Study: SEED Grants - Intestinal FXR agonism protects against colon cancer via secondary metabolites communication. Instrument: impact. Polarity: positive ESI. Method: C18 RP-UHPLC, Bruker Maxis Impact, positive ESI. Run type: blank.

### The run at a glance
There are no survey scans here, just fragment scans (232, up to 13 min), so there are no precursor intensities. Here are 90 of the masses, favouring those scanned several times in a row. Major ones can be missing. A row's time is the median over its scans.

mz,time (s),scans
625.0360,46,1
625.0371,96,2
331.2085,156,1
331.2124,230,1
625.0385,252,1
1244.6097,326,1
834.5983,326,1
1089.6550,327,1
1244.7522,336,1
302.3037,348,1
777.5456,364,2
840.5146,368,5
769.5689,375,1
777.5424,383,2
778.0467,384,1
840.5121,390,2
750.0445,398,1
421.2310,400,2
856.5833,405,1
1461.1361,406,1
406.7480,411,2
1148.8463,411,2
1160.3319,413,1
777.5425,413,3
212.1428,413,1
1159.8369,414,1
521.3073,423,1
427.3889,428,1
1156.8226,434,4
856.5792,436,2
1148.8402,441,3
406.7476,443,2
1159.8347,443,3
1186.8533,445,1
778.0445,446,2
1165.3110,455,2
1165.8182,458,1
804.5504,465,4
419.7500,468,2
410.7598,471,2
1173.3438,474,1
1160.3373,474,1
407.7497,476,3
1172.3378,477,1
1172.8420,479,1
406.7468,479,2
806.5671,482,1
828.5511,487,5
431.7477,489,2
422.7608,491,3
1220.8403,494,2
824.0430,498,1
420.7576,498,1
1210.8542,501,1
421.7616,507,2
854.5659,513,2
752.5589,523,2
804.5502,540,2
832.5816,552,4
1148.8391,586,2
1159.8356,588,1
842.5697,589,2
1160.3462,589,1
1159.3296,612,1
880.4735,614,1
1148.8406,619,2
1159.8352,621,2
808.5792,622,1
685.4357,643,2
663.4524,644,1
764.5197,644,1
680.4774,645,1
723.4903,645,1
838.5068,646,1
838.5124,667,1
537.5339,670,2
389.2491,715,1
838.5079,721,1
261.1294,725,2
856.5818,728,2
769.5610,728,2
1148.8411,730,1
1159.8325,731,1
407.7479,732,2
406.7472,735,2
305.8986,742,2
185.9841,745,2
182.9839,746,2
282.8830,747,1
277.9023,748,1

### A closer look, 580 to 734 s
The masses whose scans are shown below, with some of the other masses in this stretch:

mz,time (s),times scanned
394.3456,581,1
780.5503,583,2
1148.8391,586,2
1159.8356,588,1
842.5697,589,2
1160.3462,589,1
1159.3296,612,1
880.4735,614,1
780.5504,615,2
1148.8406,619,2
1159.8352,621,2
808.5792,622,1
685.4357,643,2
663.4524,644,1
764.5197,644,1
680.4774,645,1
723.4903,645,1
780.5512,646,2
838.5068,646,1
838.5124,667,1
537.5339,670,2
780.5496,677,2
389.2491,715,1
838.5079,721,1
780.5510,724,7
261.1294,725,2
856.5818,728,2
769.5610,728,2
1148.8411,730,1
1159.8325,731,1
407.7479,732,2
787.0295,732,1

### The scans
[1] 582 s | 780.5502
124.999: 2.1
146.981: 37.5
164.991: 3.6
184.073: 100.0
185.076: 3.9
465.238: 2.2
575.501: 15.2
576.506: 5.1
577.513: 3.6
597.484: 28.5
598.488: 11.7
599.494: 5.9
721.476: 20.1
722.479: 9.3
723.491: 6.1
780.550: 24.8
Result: Best ion formula, uncertain: C42H80NNaO8P+. Likely class: Glycerophospholipids.
Fragment ions: 721.476 = C39H71NaO8P+ loss of C3H9N; 723.491 = C39H73NaO8P+ loss of C3H7N; 780.550 = C42H80NNaO8P+ (precursor)

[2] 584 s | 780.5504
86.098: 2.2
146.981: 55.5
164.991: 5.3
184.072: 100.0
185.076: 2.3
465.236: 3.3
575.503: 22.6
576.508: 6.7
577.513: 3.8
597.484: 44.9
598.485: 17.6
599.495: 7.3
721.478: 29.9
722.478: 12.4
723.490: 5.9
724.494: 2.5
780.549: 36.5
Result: Best ion formula, uncertain: C42H80NNaO8P+. Likely class: Glycerophospholipids.
Fragment ions: 721.478 = C39H71NaO8P+ loss of C3H9N; 723.490 = C39H73NaO8P+ loss of C3H7N; 780.549 = C42H80NNaO8P+ (precursor)

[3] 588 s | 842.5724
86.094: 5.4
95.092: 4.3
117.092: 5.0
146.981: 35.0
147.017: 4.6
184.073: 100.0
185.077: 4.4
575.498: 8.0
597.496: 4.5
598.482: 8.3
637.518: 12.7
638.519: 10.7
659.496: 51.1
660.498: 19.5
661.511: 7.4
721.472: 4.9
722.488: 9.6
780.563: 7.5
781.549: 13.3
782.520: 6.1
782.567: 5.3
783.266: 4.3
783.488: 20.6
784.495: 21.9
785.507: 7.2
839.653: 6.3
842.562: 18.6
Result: Best ion formula, uncertain: C47H82NNaO8P+. Likely class: Glycerophospholipids.
Fragment ions: 147.017 = C3H9NaO3P+; 575.498 = C35H68NaO4+; 597.496 = C34H71NaO4P+; 780.563 = C46H80NNaO5P+ loss of CH2O3; 781.549 = C46H79NaO6P+ loss of CH3NO2; 785.507 = C44H75NaO8P+ loss of C3H7N; 842.562 = C47H82NNaO8P+ (precursor)

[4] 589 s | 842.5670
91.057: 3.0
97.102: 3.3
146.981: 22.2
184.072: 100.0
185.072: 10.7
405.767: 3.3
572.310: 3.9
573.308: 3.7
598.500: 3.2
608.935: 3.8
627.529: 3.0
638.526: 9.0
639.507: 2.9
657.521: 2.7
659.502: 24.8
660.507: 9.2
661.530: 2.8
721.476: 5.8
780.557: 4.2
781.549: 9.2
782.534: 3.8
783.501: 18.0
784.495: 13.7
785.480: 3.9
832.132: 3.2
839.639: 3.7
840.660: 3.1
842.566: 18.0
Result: Best ion formula, uncertain: C47H82NNaO8P+. Likely class: Glycerophospholipids.
Fragment ions: 780.557 = C44H79NO8P+ loss of C3H3Na; 781.549 = C46H79NaO6P+ loss of CH3NO2; 842.566 = C47H82NNaO8P+ (precursor)

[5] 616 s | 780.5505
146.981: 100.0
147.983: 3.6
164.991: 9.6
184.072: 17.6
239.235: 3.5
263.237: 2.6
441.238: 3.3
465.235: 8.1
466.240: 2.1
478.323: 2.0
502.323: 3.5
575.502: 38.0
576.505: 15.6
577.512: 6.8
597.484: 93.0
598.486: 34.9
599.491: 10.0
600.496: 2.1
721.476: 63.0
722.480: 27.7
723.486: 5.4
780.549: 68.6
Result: Likely formula C42H80NO8P ([M+Na]+, ion C42H80NNaO8P+).
Fragment ions: 164.991 = C2H7NaO5P+; 465.235 = C23H39NaO6P+; 721.476 = C39H71NaO8P+ loss of C3H9N; 780.549 = C42H80NNaO8P+ (precursor)

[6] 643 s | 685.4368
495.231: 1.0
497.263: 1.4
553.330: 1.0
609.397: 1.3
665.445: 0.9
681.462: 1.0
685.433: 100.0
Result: Best ion formula, uncertain: C42H63NaO4P+. This ion alone may not settle the call.

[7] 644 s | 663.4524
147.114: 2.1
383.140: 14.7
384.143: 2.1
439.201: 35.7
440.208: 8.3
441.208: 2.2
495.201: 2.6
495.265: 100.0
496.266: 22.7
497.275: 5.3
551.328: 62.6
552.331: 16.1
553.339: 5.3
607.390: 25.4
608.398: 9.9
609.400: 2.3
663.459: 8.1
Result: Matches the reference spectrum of Tris(2,4-di-tert-butylphenyl)phosphate. Formula C42H63O4P, ion [M+H]+, structure CC(C)(C)c1ccc(OP(=O)(Oc2ccc(C(C)(C)C)cc2C(C)(C)C)Oc2ccc(C(C)(C)C)cc2C(C)(C)C)c(C(C)(C)C)c1. Class: Organic acids and derivatives / Organic phosphoric acids and derivatives.
Fragment ions: 383.140 = C22H24O4P+; 439.201 = C26H32O4P+; 495.265 = C30H40O4P+; 551.328 = C34H48O4P+; 607.390 = C38H56O4P+ loss of C4H8; 663.459 = C42H64O4P+ (precursor)

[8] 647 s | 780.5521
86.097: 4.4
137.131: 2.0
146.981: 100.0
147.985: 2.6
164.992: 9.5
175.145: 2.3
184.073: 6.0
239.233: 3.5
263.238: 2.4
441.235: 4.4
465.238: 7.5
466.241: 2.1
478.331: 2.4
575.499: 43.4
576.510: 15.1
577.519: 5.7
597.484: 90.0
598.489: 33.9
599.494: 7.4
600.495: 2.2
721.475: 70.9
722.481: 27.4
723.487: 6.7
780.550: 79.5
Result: Likely formula C42H80NO8P ([M+Na]+, ion C42H80NNaO8P+).
Fragment ions: 164.992 = C2H7NaO5P+; 465.238 = C23H39NaO6P+; 575.499 = C35H68NaO4+; 721.475 = C39H71NaO8P+ loss of C3H9N; 780.550 = C42H80NNaO8P+ (precursor)

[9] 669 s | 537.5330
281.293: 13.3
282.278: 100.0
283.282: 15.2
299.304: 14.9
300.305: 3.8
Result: [M+H]+ of C34H68N2O2; a weak lead is N-[2-(hexadecanoylamino)ethyl]hexadecanamide, CCCCCCCCCCCCCCCC(=O)NCCNC(=O)CCCCCCCCCCCCCCC or something close to it. Likely class: Fatty Acyls.
Fragment ions: 281.293 = C18H37N2+; 282.278 = C18H36NO+

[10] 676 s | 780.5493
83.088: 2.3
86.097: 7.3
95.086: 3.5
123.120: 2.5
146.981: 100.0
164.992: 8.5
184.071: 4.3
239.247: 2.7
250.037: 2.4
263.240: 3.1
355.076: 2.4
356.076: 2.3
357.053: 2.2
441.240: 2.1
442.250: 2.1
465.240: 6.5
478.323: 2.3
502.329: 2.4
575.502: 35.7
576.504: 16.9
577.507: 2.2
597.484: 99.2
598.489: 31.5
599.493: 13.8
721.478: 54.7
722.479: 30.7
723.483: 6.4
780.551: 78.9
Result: Likely formula C42H80NO8P ([M+Na]+, ion C42H80NNaO8P+). Likely class: Glycerophospholipids.
Fragment ions: 164.992 = C2H7NaO5P+; 721.478 = C39H71NaO8P+ loss of C3H9N; 780.551 = C42H80NNaO8P+ (precursor)

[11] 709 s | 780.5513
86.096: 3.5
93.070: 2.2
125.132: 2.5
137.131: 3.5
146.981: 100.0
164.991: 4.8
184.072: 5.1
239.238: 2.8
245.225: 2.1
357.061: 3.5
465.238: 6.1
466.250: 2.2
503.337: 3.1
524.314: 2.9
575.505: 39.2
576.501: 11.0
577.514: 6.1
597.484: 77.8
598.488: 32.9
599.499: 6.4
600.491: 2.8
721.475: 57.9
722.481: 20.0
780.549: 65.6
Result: Likely formula C42H80NO8P ([M+Na]+, ion C42H80NNaO8P+). Likely class: Glycerophospholipids.
Fragment ions: 164.991 = C2H7NaO5P+; 465.238 = C23H39NaO6P+; 577.514 = C35H70NaO4+; 721.475 = C39H71NaO8P+ loss of C3H9N; 780.549 = C42H80NNaO8P+ (precursor)

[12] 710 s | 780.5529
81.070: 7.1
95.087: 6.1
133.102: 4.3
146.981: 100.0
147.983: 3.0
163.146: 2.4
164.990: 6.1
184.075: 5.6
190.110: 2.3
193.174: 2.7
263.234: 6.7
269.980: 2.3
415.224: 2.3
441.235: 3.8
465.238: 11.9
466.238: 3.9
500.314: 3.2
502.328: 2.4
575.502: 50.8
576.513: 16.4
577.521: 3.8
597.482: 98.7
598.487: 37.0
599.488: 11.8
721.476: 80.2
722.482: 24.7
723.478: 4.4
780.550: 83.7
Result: Likely formula C42H80NO8P ([M+Na]+, ion C42H80NNaO8P+). Likely class: Glycerophospholipids.
Fragment ions: 81.070 = C6H9+; 133.102 = C10H13+; 263.234 = C16H32NaO+; 465.238 = C23H39NaO6P+; 721.476 = C39H71NaO8P+ loss of C3H9N; 780.550 = C42H80NNaO8P+ (precursor)

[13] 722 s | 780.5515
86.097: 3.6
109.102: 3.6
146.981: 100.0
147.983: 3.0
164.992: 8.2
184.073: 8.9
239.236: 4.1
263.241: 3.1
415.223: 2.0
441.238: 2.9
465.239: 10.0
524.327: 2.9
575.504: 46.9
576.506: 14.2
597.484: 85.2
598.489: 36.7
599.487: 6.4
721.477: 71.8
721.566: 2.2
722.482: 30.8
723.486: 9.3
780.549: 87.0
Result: Likely formula C42H80NO8P ([M+Na]+, ion C42H80NNaO8P+). Likely class: Glycerophospholipids.
Fragment ions: 164.992 = C2H7NaO5P+; 239.236 = C16H31O+; 465.239 = C23H39NaO6P+; 575.504 = C37H67O4+; 721.477 = C39H71NaO8P+ loss of C3H9N; 780.549 = C42H80NNaO8P+ (precursor)

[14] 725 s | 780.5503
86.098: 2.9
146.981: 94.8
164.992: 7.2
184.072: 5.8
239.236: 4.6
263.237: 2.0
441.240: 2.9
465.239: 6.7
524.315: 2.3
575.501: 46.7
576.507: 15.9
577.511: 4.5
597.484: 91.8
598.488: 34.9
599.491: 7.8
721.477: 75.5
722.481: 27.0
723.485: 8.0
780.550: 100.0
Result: Likely formula C42H80NO8P ([M+Na]+, ion C42H80NNaO8P+). Likely class: Glycerophospholipids.
Fragment ions: 164.992 = C2H7NaO5P+; 239.236 = C16H31O+; 465.239 = C23H39NaO6P+; 721.477 = C39H71NaO8P+ loss of C3H9N; 780.550 = C42H80NNaO8P+ (precursor)

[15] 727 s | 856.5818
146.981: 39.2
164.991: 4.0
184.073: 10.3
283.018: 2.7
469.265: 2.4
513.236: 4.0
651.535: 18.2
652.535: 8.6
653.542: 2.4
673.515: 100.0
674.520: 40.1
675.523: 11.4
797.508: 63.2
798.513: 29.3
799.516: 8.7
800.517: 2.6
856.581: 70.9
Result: Tentatively the lipid PC 40:6 (C48H84NO8P, [M+Na]+).
Fragment ions: 797.508 = C45H75NaO8P+ loss of C3H9N; 856.581 = C48H84NNaO8P+ (precursor)

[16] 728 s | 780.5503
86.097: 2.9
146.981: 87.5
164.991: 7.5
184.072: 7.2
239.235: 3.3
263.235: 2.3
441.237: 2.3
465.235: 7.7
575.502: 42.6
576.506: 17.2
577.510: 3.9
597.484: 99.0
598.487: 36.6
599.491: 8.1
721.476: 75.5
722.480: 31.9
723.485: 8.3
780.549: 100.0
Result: Likely formula C42H80NO8P ([M+Na]+, ion C42H80NNaO8P+).
Fragment ions: 164.991 = C2H7NaO5P+; 465.235 = C23H39NaO6P+; 721.476 = C39H71NaO8P+ loss of C3H9N; 780.549 = C42H80NNaO8P+ (precursor)

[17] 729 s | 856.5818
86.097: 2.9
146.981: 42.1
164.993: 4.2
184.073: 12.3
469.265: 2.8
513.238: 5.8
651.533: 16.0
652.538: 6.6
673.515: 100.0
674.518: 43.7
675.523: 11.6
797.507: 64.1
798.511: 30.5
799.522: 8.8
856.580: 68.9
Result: Tentatively the lipid PC 40:6 (C48H84NO8P, [M+Na]+).
Fragment ions: 513.238 = C27H39NaO6P+; 797.507 = C45H75NaO8P+ loss of C3H9N; 799.522 = C45H77NaO8P+ loss of C3H7N; 856.580 = C48H84NNaO8P+ (precursor)

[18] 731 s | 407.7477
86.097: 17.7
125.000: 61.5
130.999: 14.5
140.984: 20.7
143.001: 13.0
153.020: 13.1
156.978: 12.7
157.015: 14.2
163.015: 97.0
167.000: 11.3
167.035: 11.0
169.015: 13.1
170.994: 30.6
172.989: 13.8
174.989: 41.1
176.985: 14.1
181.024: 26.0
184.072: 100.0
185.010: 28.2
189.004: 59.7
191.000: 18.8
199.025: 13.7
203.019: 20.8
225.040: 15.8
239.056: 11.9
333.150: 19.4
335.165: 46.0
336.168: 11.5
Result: By mass alone: 86.097 C5H12N+. Formula: undetermined. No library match.

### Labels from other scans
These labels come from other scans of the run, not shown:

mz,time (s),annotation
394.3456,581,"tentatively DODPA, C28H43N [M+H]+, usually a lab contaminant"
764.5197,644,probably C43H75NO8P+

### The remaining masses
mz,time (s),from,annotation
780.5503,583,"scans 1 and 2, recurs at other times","tentatively C42H80NNaO8P+ (perhaps background, or a peak's tail)"
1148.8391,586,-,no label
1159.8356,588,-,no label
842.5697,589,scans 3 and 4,tentatively C47H82NNaO8P+
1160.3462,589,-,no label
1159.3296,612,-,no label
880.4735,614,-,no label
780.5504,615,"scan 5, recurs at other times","probably C42H80NO8P [M+Na]+ (perhaps background, or a peak's tail)"
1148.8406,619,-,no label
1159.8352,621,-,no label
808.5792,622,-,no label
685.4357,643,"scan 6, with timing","probably [M+Na]+ of the molecule that gives 663.4524 (putatively Tris(2,4-di-tert-butylphenyl)phosphate), usually a lab contaminant"
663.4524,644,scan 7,"putatively Tris(2,4-di-tert-butylphenyl)phosphate, C42H63O4P [M+H]+, usually a lab contaminant"
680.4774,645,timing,"probably [M+NH4]+ of the molecule that gives 663.4524 (putatively Tris(2,4-di-tert-butylphenyl)phosphate), usually a lab contaminant"
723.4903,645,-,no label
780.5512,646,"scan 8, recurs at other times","probably C42H80NO8P [M+Na]+ (perhaps background, or a peak's tail)"
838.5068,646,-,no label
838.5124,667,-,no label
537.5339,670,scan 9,"tentatively N-[2-(hexadecanoylamino)ethyl]hexadecanamide or an isomer, C34H68N2O2 [M+H]+, usually a lab contaminant"
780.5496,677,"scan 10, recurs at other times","probably C42H80NO8P [M+Na]+ (perhaps background, or a peak's tail)"
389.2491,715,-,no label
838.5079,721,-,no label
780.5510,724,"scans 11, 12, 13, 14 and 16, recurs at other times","probably C42H80NO8P [M+Na]+ (perhaps background, or a peak's tail)"
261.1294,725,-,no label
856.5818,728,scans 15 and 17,"tentatively PC 40:6, C48H84NO8P [M+Na]+"
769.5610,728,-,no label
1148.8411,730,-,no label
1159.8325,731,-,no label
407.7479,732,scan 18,no label
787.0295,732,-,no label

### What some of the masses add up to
- At 644 s, 3 masses probably come from one molecule, putatively Tris(2,4-di-tert-butylphenyl)phosphate (C42H63O4P), usually a lab contaminant: 663.4524 [M+H]+, 685.4357 [M+Na]+ and 680.4774 [M+NH4]+.